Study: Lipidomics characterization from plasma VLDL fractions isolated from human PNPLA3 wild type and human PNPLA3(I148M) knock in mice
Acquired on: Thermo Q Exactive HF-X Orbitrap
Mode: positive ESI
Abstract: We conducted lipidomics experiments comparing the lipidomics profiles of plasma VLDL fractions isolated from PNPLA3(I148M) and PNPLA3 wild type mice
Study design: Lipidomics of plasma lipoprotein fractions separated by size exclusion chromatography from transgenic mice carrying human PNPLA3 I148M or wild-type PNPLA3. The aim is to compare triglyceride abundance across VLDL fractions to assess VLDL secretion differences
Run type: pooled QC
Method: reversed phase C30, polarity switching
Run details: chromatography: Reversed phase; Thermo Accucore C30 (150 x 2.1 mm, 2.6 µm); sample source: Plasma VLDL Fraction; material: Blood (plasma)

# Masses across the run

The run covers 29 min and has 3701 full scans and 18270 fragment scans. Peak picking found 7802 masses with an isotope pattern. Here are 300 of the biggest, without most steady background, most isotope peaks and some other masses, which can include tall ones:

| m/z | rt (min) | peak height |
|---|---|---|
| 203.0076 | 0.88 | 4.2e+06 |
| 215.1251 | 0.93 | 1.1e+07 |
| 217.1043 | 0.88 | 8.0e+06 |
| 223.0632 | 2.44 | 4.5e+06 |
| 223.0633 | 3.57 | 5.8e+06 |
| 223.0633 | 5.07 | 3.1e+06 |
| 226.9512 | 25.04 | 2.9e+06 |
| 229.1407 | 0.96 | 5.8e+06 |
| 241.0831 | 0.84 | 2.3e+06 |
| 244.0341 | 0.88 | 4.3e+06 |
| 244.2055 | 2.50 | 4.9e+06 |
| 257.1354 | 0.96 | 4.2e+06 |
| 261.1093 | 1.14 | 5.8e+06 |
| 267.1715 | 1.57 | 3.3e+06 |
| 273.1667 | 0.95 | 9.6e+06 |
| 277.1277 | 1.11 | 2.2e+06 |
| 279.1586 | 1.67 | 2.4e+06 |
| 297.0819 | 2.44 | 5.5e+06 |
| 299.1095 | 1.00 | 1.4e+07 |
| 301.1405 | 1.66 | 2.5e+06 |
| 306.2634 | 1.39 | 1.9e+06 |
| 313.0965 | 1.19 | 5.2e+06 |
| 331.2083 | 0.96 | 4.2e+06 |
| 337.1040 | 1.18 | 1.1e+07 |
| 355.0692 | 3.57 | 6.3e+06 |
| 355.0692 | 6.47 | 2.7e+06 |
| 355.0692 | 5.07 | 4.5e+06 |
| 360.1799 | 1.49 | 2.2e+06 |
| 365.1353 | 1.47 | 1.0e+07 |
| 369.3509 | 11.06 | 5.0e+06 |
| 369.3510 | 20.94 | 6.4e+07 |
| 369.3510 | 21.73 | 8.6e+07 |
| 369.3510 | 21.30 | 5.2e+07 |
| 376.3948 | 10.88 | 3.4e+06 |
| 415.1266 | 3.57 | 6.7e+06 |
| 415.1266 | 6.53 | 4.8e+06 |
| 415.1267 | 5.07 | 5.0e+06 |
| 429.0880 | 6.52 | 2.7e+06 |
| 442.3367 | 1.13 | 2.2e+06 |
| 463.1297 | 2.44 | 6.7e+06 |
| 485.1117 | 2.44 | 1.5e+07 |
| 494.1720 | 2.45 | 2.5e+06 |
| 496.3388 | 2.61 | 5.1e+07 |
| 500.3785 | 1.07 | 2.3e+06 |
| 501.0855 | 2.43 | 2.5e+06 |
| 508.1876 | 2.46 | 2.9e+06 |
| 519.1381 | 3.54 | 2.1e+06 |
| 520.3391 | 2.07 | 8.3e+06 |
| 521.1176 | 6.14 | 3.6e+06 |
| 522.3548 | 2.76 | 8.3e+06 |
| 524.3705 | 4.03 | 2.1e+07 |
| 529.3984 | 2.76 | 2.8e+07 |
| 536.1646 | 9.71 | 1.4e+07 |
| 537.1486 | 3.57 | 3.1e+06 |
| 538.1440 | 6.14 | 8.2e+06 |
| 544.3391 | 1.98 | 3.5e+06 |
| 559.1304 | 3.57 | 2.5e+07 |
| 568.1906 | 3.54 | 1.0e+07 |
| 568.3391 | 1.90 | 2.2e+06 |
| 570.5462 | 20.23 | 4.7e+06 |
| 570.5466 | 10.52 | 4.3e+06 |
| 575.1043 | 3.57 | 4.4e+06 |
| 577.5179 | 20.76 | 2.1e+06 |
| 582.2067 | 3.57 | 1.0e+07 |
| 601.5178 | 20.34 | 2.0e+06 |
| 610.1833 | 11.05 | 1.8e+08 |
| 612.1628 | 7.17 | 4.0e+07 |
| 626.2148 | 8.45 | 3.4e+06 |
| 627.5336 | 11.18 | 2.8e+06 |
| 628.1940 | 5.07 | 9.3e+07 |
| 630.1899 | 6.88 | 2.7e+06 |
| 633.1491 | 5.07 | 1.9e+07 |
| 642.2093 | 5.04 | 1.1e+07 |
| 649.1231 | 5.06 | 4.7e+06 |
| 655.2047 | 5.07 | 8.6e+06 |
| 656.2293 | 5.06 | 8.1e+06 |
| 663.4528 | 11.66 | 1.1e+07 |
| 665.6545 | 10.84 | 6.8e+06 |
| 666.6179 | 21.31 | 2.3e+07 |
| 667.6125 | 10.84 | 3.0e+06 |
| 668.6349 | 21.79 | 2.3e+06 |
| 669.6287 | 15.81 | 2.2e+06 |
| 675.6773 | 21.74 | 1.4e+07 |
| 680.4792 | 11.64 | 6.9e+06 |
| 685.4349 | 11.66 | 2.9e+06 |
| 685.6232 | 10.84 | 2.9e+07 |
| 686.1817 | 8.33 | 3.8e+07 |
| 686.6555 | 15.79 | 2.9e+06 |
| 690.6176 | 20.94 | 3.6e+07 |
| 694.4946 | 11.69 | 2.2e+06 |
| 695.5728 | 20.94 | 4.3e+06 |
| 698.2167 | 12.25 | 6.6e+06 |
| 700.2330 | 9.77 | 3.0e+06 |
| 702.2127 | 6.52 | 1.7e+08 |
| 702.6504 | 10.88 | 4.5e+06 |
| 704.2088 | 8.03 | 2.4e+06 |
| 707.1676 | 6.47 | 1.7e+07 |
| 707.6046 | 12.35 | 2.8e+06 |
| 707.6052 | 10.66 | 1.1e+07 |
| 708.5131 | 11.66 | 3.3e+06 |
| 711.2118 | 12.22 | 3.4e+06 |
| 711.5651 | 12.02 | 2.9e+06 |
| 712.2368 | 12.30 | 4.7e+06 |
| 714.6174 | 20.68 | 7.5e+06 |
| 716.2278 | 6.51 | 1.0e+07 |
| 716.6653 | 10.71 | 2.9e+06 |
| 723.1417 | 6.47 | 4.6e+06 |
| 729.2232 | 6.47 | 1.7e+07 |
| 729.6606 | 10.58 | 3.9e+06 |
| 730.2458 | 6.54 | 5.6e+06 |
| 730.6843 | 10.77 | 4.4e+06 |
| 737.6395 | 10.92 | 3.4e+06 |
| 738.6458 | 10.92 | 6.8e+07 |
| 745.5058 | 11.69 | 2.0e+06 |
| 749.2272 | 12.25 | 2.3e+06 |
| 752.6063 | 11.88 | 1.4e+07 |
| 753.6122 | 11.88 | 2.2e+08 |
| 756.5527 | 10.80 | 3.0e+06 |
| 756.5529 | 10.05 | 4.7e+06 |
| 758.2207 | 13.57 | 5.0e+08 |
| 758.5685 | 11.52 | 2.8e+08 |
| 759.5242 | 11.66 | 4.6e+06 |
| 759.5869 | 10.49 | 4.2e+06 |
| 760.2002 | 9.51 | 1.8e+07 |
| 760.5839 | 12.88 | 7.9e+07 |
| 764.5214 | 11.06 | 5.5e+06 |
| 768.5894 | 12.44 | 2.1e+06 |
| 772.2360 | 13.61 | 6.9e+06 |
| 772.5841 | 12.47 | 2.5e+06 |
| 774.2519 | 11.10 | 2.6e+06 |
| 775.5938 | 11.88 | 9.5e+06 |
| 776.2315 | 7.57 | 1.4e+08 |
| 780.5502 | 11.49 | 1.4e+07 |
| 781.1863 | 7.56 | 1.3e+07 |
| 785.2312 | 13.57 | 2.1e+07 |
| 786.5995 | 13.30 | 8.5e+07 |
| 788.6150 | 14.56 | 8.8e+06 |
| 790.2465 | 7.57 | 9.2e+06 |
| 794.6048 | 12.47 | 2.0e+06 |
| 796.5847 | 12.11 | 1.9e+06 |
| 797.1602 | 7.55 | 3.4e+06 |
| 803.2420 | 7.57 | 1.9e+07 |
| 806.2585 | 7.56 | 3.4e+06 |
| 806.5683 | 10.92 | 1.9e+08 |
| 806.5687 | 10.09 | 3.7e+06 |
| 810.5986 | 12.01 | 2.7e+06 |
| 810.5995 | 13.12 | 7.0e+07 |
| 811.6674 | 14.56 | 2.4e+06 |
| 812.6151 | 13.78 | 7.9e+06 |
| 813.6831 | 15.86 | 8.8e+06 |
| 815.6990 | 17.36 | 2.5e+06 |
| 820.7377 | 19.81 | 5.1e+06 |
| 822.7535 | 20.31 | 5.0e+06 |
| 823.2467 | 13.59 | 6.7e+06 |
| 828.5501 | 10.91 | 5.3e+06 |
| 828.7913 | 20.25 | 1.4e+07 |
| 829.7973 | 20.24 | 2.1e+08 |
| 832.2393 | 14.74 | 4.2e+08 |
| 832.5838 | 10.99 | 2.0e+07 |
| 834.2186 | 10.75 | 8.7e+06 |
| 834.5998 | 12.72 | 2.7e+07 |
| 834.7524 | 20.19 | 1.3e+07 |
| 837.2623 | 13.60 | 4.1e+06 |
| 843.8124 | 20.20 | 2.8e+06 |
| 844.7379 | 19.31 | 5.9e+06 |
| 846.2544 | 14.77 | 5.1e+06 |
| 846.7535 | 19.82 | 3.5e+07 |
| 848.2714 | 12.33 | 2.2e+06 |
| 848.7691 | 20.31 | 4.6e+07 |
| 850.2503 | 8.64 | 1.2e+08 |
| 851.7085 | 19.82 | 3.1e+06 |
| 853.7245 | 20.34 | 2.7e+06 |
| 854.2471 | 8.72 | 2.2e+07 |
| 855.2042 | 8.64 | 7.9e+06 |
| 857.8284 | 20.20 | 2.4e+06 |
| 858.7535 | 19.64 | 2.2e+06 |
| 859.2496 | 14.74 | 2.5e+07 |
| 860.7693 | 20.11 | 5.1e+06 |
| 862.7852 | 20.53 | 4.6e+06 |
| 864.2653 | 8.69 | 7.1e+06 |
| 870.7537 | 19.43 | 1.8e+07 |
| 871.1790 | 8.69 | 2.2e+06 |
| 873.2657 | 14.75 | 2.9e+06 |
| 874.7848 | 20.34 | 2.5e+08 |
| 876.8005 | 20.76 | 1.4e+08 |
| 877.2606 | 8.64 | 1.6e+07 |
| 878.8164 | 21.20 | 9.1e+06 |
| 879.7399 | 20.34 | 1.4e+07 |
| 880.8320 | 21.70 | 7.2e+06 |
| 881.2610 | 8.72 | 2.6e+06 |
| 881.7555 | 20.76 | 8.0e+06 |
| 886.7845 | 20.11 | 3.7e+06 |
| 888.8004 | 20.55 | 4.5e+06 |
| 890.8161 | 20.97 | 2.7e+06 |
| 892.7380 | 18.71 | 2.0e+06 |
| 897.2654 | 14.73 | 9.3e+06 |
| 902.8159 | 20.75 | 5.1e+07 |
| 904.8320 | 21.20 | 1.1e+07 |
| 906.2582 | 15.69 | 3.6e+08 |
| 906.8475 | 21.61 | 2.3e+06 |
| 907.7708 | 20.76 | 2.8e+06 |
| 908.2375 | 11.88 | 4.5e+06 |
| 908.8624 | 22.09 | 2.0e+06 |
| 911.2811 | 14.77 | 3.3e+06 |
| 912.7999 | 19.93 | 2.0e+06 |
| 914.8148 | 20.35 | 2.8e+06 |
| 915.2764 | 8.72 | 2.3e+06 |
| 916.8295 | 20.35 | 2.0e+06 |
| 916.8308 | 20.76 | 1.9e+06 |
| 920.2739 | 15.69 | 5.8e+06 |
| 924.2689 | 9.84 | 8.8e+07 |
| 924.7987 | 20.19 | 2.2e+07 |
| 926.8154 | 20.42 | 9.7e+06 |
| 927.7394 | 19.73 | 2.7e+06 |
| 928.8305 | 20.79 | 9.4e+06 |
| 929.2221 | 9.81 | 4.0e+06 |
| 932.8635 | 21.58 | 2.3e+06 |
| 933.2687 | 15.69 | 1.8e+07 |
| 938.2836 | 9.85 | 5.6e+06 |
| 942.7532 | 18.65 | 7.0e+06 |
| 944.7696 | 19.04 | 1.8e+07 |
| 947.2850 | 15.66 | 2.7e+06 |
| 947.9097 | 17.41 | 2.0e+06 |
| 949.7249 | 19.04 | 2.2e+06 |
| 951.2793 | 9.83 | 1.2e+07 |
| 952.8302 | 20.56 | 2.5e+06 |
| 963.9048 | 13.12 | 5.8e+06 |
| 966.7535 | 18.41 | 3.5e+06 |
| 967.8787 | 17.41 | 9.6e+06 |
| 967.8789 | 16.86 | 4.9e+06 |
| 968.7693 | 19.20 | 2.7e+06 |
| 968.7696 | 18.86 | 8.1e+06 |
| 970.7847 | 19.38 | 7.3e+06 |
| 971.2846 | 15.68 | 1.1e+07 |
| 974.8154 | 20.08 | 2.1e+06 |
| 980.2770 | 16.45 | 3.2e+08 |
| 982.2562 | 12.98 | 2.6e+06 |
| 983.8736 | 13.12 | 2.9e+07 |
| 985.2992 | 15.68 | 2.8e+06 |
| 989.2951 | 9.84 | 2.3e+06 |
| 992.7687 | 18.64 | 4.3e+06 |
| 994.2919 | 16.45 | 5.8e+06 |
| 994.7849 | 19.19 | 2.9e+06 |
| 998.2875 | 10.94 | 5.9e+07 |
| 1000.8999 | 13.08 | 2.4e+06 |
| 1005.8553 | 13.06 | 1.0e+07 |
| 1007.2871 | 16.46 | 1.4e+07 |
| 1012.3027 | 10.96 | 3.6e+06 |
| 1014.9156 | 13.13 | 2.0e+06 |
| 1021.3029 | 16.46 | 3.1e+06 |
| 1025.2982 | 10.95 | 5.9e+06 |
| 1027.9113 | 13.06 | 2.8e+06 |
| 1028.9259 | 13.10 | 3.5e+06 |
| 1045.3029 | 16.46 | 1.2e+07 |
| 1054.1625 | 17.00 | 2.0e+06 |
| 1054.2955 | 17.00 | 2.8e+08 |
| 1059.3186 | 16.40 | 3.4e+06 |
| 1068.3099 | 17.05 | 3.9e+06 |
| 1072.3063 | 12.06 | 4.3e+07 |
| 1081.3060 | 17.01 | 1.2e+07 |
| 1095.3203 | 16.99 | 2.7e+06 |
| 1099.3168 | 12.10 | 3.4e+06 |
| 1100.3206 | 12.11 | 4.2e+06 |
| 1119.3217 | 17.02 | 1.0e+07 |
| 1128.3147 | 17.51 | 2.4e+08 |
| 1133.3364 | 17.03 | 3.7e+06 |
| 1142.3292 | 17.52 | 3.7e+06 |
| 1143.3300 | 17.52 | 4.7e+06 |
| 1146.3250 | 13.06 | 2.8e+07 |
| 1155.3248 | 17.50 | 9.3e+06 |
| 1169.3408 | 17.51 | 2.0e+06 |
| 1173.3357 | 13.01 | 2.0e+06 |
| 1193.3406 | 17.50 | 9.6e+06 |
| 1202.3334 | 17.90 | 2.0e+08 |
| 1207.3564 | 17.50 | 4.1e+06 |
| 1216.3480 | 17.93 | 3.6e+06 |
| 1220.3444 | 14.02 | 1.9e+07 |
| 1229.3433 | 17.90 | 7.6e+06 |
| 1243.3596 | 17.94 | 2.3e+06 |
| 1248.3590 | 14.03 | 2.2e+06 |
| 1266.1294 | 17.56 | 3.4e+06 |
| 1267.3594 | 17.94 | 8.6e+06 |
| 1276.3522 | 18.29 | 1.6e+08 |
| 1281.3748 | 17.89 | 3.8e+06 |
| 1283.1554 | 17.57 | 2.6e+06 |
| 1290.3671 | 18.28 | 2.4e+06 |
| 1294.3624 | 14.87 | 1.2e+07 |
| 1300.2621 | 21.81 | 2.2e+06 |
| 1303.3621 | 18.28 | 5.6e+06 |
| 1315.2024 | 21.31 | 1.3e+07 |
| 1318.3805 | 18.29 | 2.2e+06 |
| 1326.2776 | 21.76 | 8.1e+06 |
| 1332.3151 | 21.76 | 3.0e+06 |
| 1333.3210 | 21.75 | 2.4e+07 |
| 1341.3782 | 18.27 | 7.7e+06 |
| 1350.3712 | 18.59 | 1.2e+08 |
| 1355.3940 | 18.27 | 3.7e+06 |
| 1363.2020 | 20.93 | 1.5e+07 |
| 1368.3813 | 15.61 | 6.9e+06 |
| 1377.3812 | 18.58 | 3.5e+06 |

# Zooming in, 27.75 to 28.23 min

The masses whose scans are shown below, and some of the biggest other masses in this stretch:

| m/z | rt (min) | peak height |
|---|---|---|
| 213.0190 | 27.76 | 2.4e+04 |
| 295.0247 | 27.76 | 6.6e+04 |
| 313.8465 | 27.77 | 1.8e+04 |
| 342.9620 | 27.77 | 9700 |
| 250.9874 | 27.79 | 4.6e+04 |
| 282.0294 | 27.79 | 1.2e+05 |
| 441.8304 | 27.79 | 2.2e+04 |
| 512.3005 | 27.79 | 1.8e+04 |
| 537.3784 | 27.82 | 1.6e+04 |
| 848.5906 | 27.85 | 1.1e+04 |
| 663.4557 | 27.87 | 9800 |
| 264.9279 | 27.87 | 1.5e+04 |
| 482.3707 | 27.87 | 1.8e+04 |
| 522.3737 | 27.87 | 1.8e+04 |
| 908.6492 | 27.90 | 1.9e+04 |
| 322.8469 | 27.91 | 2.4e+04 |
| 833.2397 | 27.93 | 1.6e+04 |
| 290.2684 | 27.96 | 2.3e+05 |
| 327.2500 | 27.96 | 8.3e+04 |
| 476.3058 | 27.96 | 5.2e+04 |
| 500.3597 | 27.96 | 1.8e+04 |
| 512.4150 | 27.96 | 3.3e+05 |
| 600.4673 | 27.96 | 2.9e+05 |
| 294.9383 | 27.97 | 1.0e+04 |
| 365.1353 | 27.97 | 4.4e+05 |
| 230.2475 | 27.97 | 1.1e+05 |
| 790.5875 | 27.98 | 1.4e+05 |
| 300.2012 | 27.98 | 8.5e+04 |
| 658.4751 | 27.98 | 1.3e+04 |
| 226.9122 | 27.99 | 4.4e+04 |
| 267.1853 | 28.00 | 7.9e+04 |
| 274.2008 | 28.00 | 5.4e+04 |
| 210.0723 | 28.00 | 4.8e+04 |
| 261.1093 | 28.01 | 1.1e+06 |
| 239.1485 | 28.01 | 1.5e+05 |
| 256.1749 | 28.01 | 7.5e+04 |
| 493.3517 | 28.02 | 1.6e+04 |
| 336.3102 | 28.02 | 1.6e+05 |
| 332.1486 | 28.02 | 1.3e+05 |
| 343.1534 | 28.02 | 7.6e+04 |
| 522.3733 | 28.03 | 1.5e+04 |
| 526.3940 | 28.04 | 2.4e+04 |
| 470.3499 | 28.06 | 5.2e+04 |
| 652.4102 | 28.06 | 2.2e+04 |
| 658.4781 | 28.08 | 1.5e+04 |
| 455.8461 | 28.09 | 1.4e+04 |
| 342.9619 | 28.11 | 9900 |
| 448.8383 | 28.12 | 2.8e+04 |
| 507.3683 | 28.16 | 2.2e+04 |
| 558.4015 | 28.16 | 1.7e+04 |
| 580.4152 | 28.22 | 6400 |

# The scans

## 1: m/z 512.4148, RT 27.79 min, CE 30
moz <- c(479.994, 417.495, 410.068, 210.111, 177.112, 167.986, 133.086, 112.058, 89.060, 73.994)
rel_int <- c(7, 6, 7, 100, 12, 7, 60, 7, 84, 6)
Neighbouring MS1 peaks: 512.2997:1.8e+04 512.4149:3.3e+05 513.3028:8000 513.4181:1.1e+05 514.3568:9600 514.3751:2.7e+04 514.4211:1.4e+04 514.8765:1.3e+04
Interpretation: [M+NH4]+ of C26H54O8; a weak lead is Dodecylheptaglycol, CCCCCCCCCCCCOCCOCCOCCOCCOCCOCCOCCO or something close to it. Confidence 0.52.
Fragment ions:
- 89.060 C4H9O2+
- 133.086 C6H13O3+
- 177.112 C8H17O4+

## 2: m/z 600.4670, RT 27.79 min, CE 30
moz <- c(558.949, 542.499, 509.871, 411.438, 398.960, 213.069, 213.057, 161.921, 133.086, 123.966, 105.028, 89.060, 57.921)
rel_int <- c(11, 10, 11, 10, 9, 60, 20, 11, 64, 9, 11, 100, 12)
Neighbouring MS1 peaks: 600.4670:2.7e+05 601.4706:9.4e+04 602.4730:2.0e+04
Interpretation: [M+NH4]+ of C30H62O10; a weak lead is Polidocanol, CCCCCCCCCCCCOCCOCCOCCOCCOCCOCCOCCOCCOCCO or something close to it. Confidence 0.52.
Fragment ions:
- 89.060 C4H9O2+
- 133.086 C6H13O3+

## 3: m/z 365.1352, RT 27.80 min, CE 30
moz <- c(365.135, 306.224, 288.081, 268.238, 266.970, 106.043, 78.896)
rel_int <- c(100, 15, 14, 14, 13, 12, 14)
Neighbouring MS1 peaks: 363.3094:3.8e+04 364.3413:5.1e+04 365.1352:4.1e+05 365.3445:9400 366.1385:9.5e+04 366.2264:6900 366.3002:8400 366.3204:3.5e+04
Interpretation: Best ion formula, uncertain: C20H22NaO5+. Another ion of the same compound would help confirm this.

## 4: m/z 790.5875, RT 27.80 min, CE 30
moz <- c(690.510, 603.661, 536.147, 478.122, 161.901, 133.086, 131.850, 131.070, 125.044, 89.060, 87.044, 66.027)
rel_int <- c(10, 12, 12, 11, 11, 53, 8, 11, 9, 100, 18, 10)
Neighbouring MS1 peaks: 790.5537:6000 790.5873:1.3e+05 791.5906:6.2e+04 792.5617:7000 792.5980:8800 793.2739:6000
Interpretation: Best ion formula, uncertain: C39H84NO14+. This spectrum alone may not be enough to confirm it. Confidence 0.75.
Fragment ions:
- 87.044 C4H7O2+
- 89.060 C4H9O2+
- 125.044 C3H9O5+
- 131.070 C6H11O3+
- 133.086 C6H13O3+
Structure candidates for C39H80O14 [M+NH4]+, most likely first:
- CCCCCCCCCCCCCOCCOCCOCCOCCOCCOCCOCCOCCOCCOCCOCCOCCOCCO 0.17
- CC(C)CCCCCCCCCCOCCOCCOCCOCCOCCOCCOCCOCCOCCOCCOCCOCCOCCO 0.03
- other 0.80

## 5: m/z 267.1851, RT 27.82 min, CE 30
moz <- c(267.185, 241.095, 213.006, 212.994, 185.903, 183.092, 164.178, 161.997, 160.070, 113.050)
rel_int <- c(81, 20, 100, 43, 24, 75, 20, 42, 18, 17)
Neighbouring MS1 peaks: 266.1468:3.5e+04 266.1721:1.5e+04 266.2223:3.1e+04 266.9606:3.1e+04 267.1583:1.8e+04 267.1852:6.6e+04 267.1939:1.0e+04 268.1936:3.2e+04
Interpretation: Best ion formula, uncertain: C18H23N2+. A better scan would help confirm this. Much of the strong signal is not assigned to this ion. The spectrum may be mixed.

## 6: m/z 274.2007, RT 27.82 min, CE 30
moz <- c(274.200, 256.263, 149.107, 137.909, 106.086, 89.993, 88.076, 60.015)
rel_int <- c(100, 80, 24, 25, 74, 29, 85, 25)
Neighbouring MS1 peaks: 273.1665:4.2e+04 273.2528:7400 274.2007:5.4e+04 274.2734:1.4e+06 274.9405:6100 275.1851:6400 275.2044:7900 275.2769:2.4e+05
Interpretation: Best ion formula, uncertain: C14H28NO4+. This spectrum alone may not be enough to confirm it. The spectrum may be mixed.

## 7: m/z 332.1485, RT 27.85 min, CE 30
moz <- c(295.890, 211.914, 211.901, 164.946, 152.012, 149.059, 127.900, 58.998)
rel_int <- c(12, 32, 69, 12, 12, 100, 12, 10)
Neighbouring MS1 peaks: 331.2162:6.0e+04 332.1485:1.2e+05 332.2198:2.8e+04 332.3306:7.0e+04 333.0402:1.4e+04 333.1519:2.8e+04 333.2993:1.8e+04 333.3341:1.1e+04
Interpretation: Best ion formula, uncertain: C18H22NO5+. A better scan would help confirm this. The spectrum may be mixed.

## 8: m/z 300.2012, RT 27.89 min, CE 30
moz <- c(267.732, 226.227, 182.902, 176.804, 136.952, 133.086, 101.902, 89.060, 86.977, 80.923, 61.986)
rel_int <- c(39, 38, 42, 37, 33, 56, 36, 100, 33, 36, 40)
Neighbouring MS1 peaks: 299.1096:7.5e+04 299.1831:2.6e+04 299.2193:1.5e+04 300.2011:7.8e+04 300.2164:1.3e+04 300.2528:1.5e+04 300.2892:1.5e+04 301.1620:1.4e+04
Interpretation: Composition C12H30NO7+; not identified further. Another ion of the same compound would help confirm this. Much of the strong signal is not assigned to this ion.

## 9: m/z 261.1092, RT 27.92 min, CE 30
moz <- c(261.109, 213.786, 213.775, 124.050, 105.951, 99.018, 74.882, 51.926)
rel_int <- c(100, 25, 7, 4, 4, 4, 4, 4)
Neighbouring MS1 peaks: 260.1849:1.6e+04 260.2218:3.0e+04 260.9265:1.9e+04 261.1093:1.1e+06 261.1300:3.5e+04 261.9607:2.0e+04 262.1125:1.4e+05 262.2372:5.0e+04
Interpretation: Composition C13H18NaO4+; not identified further. Another ion of the same compound would help confirm this.

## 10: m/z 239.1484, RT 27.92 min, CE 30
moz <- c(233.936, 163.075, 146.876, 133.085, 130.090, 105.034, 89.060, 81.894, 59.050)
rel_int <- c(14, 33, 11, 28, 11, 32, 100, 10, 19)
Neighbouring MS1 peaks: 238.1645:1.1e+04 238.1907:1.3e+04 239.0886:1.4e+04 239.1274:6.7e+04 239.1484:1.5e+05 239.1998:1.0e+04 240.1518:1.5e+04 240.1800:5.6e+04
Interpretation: [M+H]+ of C10H22O6; a weak lead is pentaethylene glycol, OCCOCCOCCOCCOCCO or something close to it. Confidence 0.60.
Fragment ions:
- 59.050 C3H7O+
- 89.060 C4H9O2+
- 105.034 C7H5O+
- 133.085 C6H13O3+
Structure candidates for C10H22O6 [M+H]+, most likely first:
- pentaethylene glycol, OCCOCCOCCOCCOCCO 0.26
- other 0.74

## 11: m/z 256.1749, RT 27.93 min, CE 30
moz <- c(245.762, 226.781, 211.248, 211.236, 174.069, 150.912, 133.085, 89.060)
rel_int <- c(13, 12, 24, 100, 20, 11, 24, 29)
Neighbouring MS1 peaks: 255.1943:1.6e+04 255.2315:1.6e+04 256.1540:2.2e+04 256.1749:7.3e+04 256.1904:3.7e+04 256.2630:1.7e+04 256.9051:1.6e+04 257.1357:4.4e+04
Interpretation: Composition C10H26NO6+; not identified further. Another ion of the same compound would help confirm this. Much of the strong signal is not assigned to this ion. The spectrum may be mixed.

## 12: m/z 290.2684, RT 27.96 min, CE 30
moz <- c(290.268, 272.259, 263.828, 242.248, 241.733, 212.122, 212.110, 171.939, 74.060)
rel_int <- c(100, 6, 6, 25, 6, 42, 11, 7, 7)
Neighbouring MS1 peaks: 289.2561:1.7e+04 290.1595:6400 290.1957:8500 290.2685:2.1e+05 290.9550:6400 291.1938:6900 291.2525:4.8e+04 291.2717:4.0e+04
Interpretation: Best ion formula, uncertain: C16H36NO3+.

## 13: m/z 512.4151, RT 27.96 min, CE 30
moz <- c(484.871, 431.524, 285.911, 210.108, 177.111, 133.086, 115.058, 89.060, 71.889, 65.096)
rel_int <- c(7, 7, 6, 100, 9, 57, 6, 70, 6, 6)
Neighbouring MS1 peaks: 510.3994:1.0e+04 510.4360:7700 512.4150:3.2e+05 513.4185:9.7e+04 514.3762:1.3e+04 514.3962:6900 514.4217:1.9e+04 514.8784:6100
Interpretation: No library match. Formula: undetermined. Low-mass fragments fit 133.086 C6H13O3+, 89.060 C4H9O2+. Often a marker: 133.086 (polyethylene glycol unit), 89.060 (polyethylene glycol unit); isomers are possible.

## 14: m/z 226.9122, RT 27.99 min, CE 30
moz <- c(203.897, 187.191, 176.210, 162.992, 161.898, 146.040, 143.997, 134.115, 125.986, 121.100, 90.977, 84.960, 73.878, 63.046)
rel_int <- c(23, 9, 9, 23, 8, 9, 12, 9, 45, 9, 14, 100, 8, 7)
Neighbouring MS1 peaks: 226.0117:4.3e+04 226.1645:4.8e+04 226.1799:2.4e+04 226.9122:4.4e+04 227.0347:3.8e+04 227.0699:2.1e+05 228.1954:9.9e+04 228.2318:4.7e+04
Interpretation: Likely inorganic or metal-containing ion. Confidence 0.80. The spectrum may be mixed.

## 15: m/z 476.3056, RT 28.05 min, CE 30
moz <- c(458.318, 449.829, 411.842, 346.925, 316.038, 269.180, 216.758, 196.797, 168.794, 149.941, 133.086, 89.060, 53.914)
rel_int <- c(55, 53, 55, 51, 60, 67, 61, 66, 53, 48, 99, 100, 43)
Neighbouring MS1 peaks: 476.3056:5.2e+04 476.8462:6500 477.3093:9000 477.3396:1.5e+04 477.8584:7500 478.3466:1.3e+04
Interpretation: [M+NH4]+ of C20H42O11, probably decaethylene glycol, OCCOCCOCCOCCOCCOCCOCCOCCOCCOCCO. Much of the strong signal is not assigned to this ion.

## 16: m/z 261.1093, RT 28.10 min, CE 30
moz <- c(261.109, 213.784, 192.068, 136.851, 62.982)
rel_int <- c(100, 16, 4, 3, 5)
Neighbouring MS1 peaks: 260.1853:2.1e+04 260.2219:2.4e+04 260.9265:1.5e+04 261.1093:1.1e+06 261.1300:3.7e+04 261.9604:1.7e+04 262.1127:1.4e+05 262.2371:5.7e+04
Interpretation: Best ion formula, uncertain: C13H18NaO4+. Another ion of the same compound would help confirm this.

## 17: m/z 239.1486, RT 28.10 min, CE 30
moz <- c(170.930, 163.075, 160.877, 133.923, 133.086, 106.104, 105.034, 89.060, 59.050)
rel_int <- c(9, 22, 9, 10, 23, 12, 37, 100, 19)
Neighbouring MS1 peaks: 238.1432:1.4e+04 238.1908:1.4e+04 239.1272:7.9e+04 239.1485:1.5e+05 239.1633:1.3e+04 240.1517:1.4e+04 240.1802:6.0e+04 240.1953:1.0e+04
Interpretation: [M+H]+ of C10H22O6; a weak lead is pentaethylene glycol, OCCOCCOCCOCCOCCO or something close to it. Confidence 0.60.
Fragment ions:
- 59.050 C3H7O+
- 89.060 C4H9O2+
- 105.034 C7H5O+
- 133.086 C6H13O3+
Structure candidates for C10H22O6 [M+H]+, most likely first:
- pentaethylene glycol, OCCOCCOCCOCCOCCO 0.26
- other 0.74

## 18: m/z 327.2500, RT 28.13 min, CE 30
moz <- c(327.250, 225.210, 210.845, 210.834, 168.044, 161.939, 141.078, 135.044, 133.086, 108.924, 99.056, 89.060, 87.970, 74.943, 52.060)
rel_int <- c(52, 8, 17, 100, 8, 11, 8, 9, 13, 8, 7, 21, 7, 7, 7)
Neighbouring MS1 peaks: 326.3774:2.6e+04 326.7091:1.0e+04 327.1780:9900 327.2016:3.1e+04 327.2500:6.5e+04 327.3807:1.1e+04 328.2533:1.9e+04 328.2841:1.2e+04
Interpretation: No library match. Formula: undetermined. Low-mass fragments fit 133.086 C6H13O3+, 89.060 C4H9O2+. Often a marker: 89.060 (polyethylene glycol unit); isomers are possible. The spectrum may be mixed.

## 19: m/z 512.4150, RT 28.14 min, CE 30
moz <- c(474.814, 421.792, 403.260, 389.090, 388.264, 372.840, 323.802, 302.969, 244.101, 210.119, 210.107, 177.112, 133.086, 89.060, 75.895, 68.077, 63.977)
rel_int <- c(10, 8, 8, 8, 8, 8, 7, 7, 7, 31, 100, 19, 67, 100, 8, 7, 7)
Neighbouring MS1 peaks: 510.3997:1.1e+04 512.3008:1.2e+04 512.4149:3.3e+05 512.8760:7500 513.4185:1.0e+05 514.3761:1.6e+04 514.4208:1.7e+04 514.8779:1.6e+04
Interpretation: C26H58NO8+; most likely C26H54O8 as [M+NH4]+. No structure assigned. A better scan would help confirm this. Confidence 0.87.
Fragment ions:
- 89.060 C4H9O2+
- 133.086 C6H13O3+
- 177.112 C8H17O4+
Structure candidates for C26H54O8 [M+NH4]+, most likely first:
- Dodecylheptaglycol, CCCCCCCCCCCCOCCOCCOCCOCCOCCOCCOCCO 0.40
- other 0.60

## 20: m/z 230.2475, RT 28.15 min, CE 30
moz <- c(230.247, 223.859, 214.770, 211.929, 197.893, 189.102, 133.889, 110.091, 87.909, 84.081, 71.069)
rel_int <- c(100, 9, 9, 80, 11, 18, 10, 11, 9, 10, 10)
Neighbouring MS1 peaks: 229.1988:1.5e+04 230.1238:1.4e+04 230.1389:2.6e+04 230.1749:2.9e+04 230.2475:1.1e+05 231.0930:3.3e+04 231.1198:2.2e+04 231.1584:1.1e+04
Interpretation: Best ion formula, uncertain: C14H32NO+. Much of the strong signal is not assigned to this ion.

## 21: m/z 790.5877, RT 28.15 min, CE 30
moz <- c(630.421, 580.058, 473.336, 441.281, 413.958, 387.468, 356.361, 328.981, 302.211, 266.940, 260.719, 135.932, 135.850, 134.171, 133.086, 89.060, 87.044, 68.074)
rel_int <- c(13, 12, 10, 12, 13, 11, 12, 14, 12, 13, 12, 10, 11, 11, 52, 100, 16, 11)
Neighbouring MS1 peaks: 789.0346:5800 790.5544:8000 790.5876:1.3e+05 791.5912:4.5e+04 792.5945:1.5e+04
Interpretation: Best ion formula, uncertain: C39H84NO14+. This spectrum alone may not be enough to confirm it. Confidence 0.76.
Fragment ions:
- 87.044 C4H7O2+
- 89.060 C4H9O2+
- 133.086 C6H13O3+
- 302.211 C19H28NO2+
Structure candidates for C39H80O14 [M+NH4]+, most likely first:
- CCCCCCCCCCCCCOCCOCCOCCOCCOCCOCCOCCOCCOCCOCCOCCOCCOCCO 0.19
- CC(C)CCCCCCCCCCOCCOCCOCCOCCOCCOCCOCCOCCOCCOCCOCCOCCOCCO 0.03
- other 0.78

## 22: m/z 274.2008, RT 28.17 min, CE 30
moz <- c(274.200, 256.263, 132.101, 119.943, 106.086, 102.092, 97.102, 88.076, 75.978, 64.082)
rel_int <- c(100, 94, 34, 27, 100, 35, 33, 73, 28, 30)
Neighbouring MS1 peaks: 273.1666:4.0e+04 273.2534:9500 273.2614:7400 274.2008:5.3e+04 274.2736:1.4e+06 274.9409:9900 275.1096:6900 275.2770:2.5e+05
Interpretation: Best ion formula, uncertain: C14H28NO4+. This spectrum alone may not be enough to confirm it. Confidence 0.81. The spectrum may be mixed.
Fragment ions:
- 88.076 C4H10NO+
- 102.092 C5H12NO+
- 106.086 C4H12NO2+
- 132.101 C6H14NO2+
- 274.200 precursor
Structure candidates for C14H27NO4 [M+H]+, most likely first:
- O=C(O)CCCCCCCCNCCCCC(=O)O (in silico) 0.12
- other 0.88

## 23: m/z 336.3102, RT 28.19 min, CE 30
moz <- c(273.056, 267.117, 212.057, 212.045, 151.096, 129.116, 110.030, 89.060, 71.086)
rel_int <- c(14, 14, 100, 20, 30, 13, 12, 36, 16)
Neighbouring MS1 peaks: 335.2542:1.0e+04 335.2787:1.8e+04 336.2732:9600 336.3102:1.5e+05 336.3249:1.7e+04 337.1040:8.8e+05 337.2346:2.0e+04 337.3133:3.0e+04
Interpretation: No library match. Formula: undetermined. Low-mass fragments fit 151.096 C6H15O4+, 89.060 C4H9O2+. Often a marker: 89.060 (polyethylene glycol unit); isomers are possible.

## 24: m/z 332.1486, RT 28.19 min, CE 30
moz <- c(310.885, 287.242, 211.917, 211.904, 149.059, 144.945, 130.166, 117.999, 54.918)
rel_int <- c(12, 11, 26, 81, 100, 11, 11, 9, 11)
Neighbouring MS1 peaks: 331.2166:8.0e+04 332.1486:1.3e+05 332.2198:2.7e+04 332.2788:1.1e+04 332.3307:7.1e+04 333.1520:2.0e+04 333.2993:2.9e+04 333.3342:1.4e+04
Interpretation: Best ion formula, uncertain: C18H22NO5+. A better scan would help confirm this. The spectrum may be mixed.

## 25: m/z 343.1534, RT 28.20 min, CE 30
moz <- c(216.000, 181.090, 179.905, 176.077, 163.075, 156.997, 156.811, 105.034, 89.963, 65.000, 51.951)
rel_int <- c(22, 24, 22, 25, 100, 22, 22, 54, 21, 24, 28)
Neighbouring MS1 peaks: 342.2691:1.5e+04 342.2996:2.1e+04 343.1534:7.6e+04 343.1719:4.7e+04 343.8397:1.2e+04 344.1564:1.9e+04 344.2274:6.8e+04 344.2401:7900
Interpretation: Tentatively Di(propylene glycol) dibenzoate, CC(COCC(C)OC(=O)c1ccccc1)OC(=O)c1ccccc1 (C20H22O5, [M+H]+). Much of the strong signal is not assigned to this ion.

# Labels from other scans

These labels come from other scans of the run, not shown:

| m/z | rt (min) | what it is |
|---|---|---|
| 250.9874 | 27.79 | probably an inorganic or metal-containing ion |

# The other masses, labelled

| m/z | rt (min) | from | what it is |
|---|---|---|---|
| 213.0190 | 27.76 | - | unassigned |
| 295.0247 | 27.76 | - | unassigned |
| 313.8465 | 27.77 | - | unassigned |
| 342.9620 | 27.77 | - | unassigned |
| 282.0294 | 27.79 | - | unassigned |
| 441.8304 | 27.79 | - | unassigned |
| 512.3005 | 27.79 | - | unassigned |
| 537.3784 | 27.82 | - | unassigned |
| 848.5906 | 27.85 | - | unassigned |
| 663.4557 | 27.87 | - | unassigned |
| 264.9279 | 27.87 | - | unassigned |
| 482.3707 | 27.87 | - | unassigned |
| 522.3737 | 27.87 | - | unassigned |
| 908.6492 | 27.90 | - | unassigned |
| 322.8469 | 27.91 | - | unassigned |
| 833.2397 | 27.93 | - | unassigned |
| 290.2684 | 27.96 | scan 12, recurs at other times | tentatively C16H36NO3+ (perhaps background, or a peak's tail) |
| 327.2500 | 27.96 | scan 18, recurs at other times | unassigned (perhaps background, or a peak's tail) |
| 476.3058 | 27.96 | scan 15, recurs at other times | likely decaethylene glycol, C20H42O11 [M+NH4]+ (the spectrum may be mixed), usually a lab contaminant (perhaps background, or a peak's tail) |
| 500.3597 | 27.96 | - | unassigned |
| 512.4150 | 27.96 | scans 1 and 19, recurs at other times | tentatively Dodecylheptaglycol or an isomer, C26H54O8 [M+NH4]+, usually a lab contaminant (perhaps background, or a peak's tail) |
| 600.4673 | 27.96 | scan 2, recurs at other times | tentatively Polidocanol or an isomer, C30H62O10 [M+NH4]+, usually a lab contaminant (perhaps background, or a peak's tail) |
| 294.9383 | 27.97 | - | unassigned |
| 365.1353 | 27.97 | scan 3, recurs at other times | tentatively C20H22NaO5+ (perhaps background, or a peak's tail) |
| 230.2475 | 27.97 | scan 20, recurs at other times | tentatively C14H32NO+ (the spectrum may be mixed) (perhaps background, or a peak's tail) |
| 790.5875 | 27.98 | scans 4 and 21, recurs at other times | tentatively C39H84NO14+ (perhaps background, or a peak's tail) |
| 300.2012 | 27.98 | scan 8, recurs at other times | probably C12H30NO7+ (the spectrum may be mixed) (perhaps background, or a peak's tail) |
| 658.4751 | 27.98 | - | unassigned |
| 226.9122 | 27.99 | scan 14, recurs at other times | probably an inorganic or metal-containing ion (perhaps background, or a peak's tail) |
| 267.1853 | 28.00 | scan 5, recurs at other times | tentatively C18H23N2+ (the spectrum may be mixed) (perhaps background, or a peak's tail) |
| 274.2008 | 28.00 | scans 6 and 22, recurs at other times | tentatively C14H28NO4+ (the spectrum may be mixed) (perhaps background, or a peak's tail) |
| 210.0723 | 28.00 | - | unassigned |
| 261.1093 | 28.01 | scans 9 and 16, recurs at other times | probably C13H18NaO4+ (perhaps background, or a peak's tail) |
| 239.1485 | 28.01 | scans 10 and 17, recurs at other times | tentatively pentaethylene glycol or an isomer, C10H22O6 [M+H]+, usually a lab contaminant (perhaps background, or a peak's tail) |
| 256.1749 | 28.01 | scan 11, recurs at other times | probably C10H26NO6+ (the spectrum may be mixed) (perhaps background, or a peak's tail) |
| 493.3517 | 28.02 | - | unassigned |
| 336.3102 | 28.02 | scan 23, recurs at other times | unassigned (perhaps background, or a peak's tail) |
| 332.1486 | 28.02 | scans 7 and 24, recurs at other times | tentatively C18H22NO5+ (the spectrum may be mixed) (perhaps background, or a peak's tail) |
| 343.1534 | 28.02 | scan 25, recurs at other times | tentatively Di(propylene glycol) dibenzoate, C20H22O5 [M+H]+ (the spectrum may be mixed), usually a lab contaminant (perhaps background, or a peak's tail) |
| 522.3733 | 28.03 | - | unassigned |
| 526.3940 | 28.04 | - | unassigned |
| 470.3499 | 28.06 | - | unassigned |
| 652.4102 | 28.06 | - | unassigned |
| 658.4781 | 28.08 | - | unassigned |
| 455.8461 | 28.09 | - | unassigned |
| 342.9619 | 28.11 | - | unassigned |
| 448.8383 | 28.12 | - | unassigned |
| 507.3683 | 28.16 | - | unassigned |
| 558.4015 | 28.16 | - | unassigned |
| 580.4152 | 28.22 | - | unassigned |